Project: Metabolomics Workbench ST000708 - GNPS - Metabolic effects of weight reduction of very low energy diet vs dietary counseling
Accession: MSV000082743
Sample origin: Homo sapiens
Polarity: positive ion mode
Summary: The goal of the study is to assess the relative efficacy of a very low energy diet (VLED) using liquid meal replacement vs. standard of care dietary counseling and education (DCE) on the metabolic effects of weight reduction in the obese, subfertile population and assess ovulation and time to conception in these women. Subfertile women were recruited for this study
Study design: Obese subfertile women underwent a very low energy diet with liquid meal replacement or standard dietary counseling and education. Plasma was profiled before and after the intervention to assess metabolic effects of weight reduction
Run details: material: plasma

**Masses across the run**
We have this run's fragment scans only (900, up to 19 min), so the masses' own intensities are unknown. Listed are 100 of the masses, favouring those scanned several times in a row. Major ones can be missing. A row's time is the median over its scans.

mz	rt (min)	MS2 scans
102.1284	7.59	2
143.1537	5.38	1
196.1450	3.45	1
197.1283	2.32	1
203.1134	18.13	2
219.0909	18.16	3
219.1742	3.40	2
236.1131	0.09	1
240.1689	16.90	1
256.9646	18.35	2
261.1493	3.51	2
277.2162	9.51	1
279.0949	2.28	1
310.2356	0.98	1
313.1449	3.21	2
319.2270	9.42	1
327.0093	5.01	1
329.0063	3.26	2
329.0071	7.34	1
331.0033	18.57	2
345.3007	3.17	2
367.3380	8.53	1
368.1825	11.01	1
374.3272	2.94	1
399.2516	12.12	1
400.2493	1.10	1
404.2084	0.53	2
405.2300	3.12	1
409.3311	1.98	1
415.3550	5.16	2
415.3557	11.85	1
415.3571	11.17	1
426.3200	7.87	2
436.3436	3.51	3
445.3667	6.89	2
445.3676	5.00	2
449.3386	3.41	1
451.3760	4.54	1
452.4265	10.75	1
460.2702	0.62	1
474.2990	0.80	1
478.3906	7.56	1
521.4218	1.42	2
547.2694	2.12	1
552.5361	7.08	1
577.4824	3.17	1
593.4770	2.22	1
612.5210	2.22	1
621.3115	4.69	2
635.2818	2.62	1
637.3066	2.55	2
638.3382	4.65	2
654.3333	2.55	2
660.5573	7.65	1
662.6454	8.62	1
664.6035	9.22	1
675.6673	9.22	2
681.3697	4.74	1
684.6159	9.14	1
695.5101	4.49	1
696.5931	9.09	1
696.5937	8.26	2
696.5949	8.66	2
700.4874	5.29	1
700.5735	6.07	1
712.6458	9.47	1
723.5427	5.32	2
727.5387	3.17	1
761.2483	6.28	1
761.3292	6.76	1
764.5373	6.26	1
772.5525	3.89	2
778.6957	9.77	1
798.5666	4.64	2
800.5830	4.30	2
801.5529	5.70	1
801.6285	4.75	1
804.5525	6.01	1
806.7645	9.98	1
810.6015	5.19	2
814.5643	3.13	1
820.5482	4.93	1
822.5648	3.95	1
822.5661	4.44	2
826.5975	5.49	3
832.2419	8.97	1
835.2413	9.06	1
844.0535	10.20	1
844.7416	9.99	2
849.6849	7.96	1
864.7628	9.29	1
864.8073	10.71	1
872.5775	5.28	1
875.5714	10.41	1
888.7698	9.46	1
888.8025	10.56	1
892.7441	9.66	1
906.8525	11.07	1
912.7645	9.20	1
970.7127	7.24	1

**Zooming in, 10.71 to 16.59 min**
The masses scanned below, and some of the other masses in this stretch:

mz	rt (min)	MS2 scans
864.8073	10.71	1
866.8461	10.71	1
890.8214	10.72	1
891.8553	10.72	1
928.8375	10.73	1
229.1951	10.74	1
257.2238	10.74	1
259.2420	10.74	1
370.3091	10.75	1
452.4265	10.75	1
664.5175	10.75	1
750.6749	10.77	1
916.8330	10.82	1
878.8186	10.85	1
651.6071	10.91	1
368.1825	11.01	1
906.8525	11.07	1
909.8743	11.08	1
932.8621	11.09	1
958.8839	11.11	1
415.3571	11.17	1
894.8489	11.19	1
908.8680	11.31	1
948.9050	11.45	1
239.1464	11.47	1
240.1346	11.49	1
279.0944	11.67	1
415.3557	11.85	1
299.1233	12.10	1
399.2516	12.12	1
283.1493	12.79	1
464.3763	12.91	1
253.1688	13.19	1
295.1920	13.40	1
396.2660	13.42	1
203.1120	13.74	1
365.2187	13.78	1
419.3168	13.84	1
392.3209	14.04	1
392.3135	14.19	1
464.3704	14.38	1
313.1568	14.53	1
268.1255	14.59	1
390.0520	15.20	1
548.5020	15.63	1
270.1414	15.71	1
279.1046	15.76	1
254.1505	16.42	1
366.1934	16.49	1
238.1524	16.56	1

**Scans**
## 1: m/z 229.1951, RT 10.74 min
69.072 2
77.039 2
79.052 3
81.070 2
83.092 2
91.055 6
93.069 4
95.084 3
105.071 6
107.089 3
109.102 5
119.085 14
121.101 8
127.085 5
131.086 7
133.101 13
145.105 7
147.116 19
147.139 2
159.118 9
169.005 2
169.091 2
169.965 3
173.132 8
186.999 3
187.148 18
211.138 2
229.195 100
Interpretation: Tentative composition C17H25+. This scan alone may not settle the call. Estimated probability 0.77.
Peaks: m/z 229.195 precursor; m/z 187.148 C14H19+; m/z 173.132 C13H17+; m/z 133.101 C10H13+; m/z 131.086 C10H11+; m/z 121.101 C9H13+; m/z 119.085 C9H11+; m/z 91.055 C7H7+; m/z 81.070 C6H9+; m/z 77.039 C6H5+

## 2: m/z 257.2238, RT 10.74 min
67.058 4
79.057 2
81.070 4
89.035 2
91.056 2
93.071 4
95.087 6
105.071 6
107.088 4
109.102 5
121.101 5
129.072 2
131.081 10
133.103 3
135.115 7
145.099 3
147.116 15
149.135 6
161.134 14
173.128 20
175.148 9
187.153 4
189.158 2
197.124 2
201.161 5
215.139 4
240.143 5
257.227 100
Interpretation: Mass differences fit C4H8 to 201.161. Fragments with one fitting formula: 131.081 C5H11N2O2+, 121.101 C9H13+, 93.071 C7H9+, 81.070 C6H9+. No formula scored well. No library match.

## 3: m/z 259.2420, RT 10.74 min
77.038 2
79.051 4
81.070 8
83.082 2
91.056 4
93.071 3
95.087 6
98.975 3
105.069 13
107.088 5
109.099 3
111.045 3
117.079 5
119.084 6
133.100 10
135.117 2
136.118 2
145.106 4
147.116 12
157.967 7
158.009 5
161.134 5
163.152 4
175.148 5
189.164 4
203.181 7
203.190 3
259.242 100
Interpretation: Tentative composition C19H31+. This scan alone may not settle the call.

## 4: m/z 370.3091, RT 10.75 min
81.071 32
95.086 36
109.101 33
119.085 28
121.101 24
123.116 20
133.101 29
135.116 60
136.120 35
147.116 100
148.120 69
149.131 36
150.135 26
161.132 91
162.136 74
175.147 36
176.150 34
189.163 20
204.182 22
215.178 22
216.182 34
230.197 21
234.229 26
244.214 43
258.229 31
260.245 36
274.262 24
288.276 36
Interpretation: Fragments with one fitting formula: 161.132 C12H17+, 147.116 C11H15+, 135.116 C10H15+, 133.101 C10H13+, 123.116 C9H15+, 121.101 C9H13+, 119.085 C9H11+, 109.101 C8H13+, 95.086 C7H11+, 81.071 C6H9+. No formula scored well. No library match.

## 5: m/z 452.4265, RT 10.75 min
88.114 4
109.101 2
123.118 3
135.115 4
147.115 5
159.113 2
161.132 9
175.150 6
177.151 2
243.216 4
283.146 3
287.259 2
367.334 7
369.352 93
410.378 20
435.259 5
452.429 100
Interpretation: Mass differences fit C3H6 to 410.378. Formula candidates: C32H54N+, score 0.62. If C32H54N+: fragments: 410.378 C29H48N+, 369.352 C27H45+, 367.334 C27H43+, 161.132 C12H17+. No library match.

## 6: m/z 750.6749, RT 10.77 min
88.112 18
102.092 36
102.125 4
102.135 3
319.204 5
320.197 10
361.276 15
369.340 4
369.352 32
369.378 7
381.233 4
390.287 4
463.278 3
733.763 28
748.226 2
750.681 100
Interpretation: Fragments with one fitting formula: 102.092 C5H12NO+, 88.112 C5H14N+. No formula scored well. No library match.

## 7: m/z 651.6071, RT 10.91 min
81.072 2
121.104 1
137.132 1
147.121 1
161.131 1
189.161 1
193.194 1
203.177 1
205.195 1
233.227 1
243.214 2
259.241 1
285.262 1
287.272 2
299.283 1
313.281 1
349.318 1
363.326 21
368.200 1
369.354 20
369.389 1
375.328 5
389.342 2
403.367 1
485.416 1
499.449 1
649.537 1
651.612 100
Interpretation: A weak lead: CE 18:1, C45H78O2, [M+H]+. Estimated probability 0.58.
Peaks: m/z 651.612 precursor; m/z 499.449 C34H59O2+; m/z 389.342 C26H45O2+; m/z 375.328 C25H43O2+; m/z 369.354 C27H45+; m/z 363.326 C24H43O2+; m/z 287.272 C21H35+; m/z 259.241 C19H31+; m/z 233.227 C17H29+; m/z 205.195 C15H25+

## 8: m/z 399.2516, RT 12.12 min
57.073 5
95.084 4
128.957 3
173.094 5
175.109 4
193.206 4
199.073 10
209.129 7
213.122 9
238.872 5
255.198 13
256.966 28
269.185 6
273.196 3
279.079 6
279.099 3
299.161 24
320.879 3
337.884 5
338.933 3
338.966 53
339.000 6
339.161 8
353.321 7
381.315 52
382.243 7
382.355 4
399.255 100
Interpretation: Tentative composition C18H40O7P+.

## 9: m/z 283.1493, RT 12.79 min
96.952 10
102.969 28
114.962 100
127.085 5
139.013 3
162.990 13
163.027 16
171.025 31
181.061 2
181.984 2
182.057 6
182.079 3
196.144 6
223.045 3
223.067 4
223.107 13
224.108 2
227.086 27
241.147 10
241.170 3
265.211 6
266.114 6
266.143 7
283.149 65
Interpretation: Tentative composition C12H28O3PS+. Estimated probability 0.63.
Peaks: m/z 283.149 precursor; m/z 227.086 C8H20O3PS+; m/z 171.025 C4H12O3PS+; m/z 114.962 H4O3PS+

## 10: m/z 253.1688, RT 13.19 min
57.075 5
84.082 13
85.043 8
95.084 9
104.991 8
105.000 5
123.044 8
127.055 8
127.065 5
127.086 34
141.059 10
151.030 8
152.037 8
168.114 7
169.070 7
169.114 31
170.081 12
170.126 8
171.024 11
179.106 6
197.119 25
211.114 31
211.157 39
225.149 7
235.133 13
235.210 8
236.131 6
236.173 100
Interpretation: Mass differences fit C2H2O to 211.157. Fragments with one fitting formula: 127.055 C10H7+. No formula scored well. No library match.

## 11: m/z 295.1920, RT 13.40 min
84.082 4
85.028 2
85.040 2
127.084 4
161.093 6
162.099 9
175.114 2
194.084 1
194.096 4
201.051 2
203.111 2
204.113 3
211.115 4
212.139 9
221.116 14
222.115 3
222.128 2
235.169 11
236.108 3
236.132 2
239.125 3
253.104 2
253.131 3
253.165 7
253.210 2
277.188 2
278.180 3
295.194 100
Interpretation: Fragments with one fitting formula: 85.040 C3H5N2O+, 85.028 C4H5O2+. No formula scored well. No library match.

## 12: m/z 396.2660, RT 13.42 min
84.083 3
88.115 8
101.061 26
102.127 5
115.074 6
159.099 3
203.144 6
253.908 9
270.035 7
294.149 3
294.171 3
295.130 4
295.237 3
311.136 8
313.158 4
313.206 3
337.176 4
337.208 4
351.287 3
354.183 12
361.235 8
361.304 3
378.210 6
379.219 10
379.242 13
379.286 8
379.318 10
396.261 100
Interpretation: Fragments with one fitting formula: 102.127 C6H16N+. No formula scored well. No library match.

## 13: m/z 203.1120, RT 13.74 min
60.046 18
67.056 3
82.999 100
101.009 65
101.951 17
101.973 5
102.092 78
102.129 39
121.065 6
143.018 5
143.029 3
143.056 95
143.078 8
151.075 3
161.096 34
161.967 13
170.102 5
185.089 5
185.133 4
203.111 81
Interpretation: No formula scored well. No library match.

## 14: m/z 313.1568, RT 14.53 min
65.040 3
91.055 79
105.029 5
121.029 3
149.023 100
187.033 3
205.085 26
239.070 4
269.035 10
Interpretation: Fragments with one fitting formula: 91.055 C7H7+. Commonly read as 91.055 (benzyl or tropylium), though other structures fit. Formula candidates: C16H26O4P+, score 0.51; C18H21N2O3+, score 0.26. If right, neutral C16H25O4P, [M+H]+. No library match.

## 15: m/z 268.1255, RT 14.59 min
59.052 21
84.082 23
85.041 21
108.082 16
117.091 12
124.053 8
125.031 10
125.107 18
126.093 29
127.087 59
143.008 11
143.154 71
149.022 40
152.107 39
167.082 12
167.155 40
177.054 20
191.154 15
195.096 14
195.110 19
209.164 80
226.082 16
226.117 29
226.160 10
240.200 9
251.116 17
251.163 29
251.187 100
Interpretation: Fragments with one fitting formula: 143.154 C8H19N2+, 125.107 C7H13N2+, 117.091 C6H13O2+, 85.041 C3H5N2O+. No formula scored well. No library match.

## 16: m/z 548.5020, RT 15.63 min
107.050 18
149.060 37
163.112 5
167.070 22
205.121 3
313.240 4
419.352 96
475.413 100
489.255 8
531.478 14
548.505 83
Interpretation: [M+NH4]+ of C35H62O3; probably Irganox 1076, CCCCCCCCCCCCCCCCCCOC(=O)CCc1cc(C(C)(C)C)c(O)c(C(C)(C)C)c1 or a near isomer. Estimated probability 0.87.
Peaks: m/z 548.505 precursor; m/z 531.478 C35H63O3+; m/z 475.413 C31H55O3+; m/z 419.352 C27H47O3+; m/z 167.070 C9H11O3+; m/z 163.112 C11H15O+; m/z 149.060 C9H9O2+
Chance of each structure for C35H62O3 [M+NH4]+: Irganox 1076, CCCCCCCCCCCCCCCCCCOC(=O)CCc1cc(C(C)(C)C)c(O)c(C(C)(C)C)c1: 39%; octadecyl 3-(2,3-ditert-butyl-4-hydroxyphenyl)propanoate, CCCCCCCCCCCCCCCCCCOC(=O)CCc1ccc(O)c(C(C)(C)C)c1C(C)(C)C: 3%; something else: 58%

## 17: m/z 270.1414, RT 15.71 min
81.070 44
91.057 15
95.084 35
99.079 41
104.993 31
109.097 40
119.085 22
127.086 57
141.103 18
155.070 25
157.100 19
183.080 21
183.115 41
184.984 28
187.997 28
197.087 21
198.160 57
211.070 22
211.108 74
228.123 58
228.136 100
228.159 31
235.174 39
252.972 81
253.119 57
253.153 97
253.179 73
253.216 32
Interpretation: Fragments with one fitting formula: 141.103 C7H13N2O+, 81.070 C6H9+. No formula scored well. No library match.

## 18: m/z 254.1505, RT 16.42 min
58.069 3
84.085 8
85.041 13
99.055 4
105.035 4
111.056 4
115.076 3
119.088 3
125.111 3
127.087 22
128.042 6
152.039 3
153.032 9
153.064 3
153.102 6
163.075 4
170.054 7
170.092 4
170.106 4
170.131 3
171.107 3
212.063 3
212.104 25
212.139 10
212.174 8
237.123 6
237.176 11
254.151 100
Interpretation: Mass differences fit NH3 to 237.123, C2H2O to 212.139, C3H6 to 212.104. Fragments with one fitting formula: 115.076 C6H11O2+, 111.056 C5H7N2O+, 99.055 C4H7N2O+. No formula scored well. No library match.

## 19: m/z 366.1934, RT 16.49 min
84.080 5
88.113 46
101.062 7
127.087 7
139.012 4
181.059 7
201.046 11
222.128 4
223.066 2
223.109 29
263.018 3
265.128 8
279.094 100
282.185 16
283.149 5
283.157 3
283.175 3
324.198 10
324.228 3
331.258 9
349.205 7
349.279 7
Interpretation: Fragments with one fitting formula: 127.087 C6H11N2O+, 88.113 C5H14N+. No formula scored well. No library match.

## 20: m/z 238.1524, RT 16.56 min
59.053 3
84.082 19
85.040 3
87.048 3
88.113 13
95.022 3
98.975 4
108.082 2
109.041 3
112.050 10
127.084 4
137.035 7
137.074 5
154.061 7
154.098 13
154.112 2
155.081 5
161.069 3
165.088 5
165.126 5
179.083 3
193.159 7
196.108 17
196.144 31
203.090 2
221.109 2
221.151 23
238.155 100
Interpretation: Fragments with one fitting formula: 112.050 C4H6N3O+, 88.113 C5H14N+, 85.040 C3H5N2O+, 84.082 C5H10N+. Commonly read as 84.082 (lysine or pipecolate immonium), though other structures fit. No formula scored well. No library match.

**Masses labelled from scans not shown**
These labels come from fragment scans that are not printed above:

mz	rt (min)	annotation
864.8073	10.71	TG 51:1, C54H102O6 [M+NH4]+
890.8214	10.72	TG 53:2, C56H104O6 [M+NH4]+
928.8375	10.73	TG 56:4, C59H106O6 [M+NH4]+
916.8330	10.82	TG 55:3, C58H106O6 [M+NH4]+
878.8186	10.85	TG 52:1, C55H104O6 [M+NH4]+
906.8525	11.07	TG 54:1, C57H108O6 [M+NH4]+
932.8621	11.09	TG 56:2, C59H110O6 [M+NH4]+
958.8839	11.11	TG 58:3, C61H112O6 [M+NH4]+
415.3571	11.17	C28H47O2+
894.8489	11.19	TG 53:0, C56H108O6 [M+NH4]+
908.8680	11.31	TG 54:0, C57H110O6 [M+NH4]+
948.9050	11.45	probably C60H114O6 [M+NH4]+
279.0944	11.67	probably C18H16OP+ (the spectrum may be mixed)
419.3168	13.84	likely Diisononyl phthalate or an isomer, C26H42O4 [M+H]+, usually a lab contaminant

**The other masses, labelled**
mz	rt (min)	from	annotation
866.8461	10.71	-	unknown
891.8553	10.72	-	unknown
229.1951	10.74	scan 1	tentatively C17H25+
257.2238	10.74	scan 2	unknown
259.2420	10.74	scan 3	tentatively C19H31+
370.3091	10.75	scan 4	unknown
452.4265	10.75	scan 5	unknown
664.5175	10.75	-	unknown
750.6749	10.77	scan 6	unknown
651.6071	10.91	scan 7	tentatively CE 18:1, C45H78O2 [M+H]+
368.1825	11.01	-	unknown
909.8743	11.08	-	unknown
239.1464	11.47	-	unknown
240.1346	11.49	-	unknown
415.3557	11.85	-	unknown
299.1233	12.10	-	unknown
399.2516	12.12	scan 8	tentatively C18H40O7P+
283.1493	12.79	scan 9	tentatively C12H28O3PS+
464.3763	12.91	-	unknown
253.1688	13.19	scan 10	unknown
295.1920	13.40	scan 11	unknown
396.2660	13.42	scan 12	unknown
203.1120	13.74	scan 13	unknown
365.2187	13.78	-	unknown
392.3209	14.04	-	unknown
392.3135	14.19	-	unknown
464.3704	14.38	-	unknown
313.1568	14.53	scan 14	unknown
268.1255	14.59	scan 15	unknown
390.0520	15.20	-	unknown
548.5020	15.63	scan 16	likely Irganox 1076 or an isomer, C35H62O3 [M+NH4]+, usually a lab contaminant
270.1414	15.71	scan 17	unknown
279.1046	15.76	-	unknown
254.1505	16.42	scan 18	unknown
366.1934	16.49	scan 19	unknown
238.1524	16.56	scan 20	unknown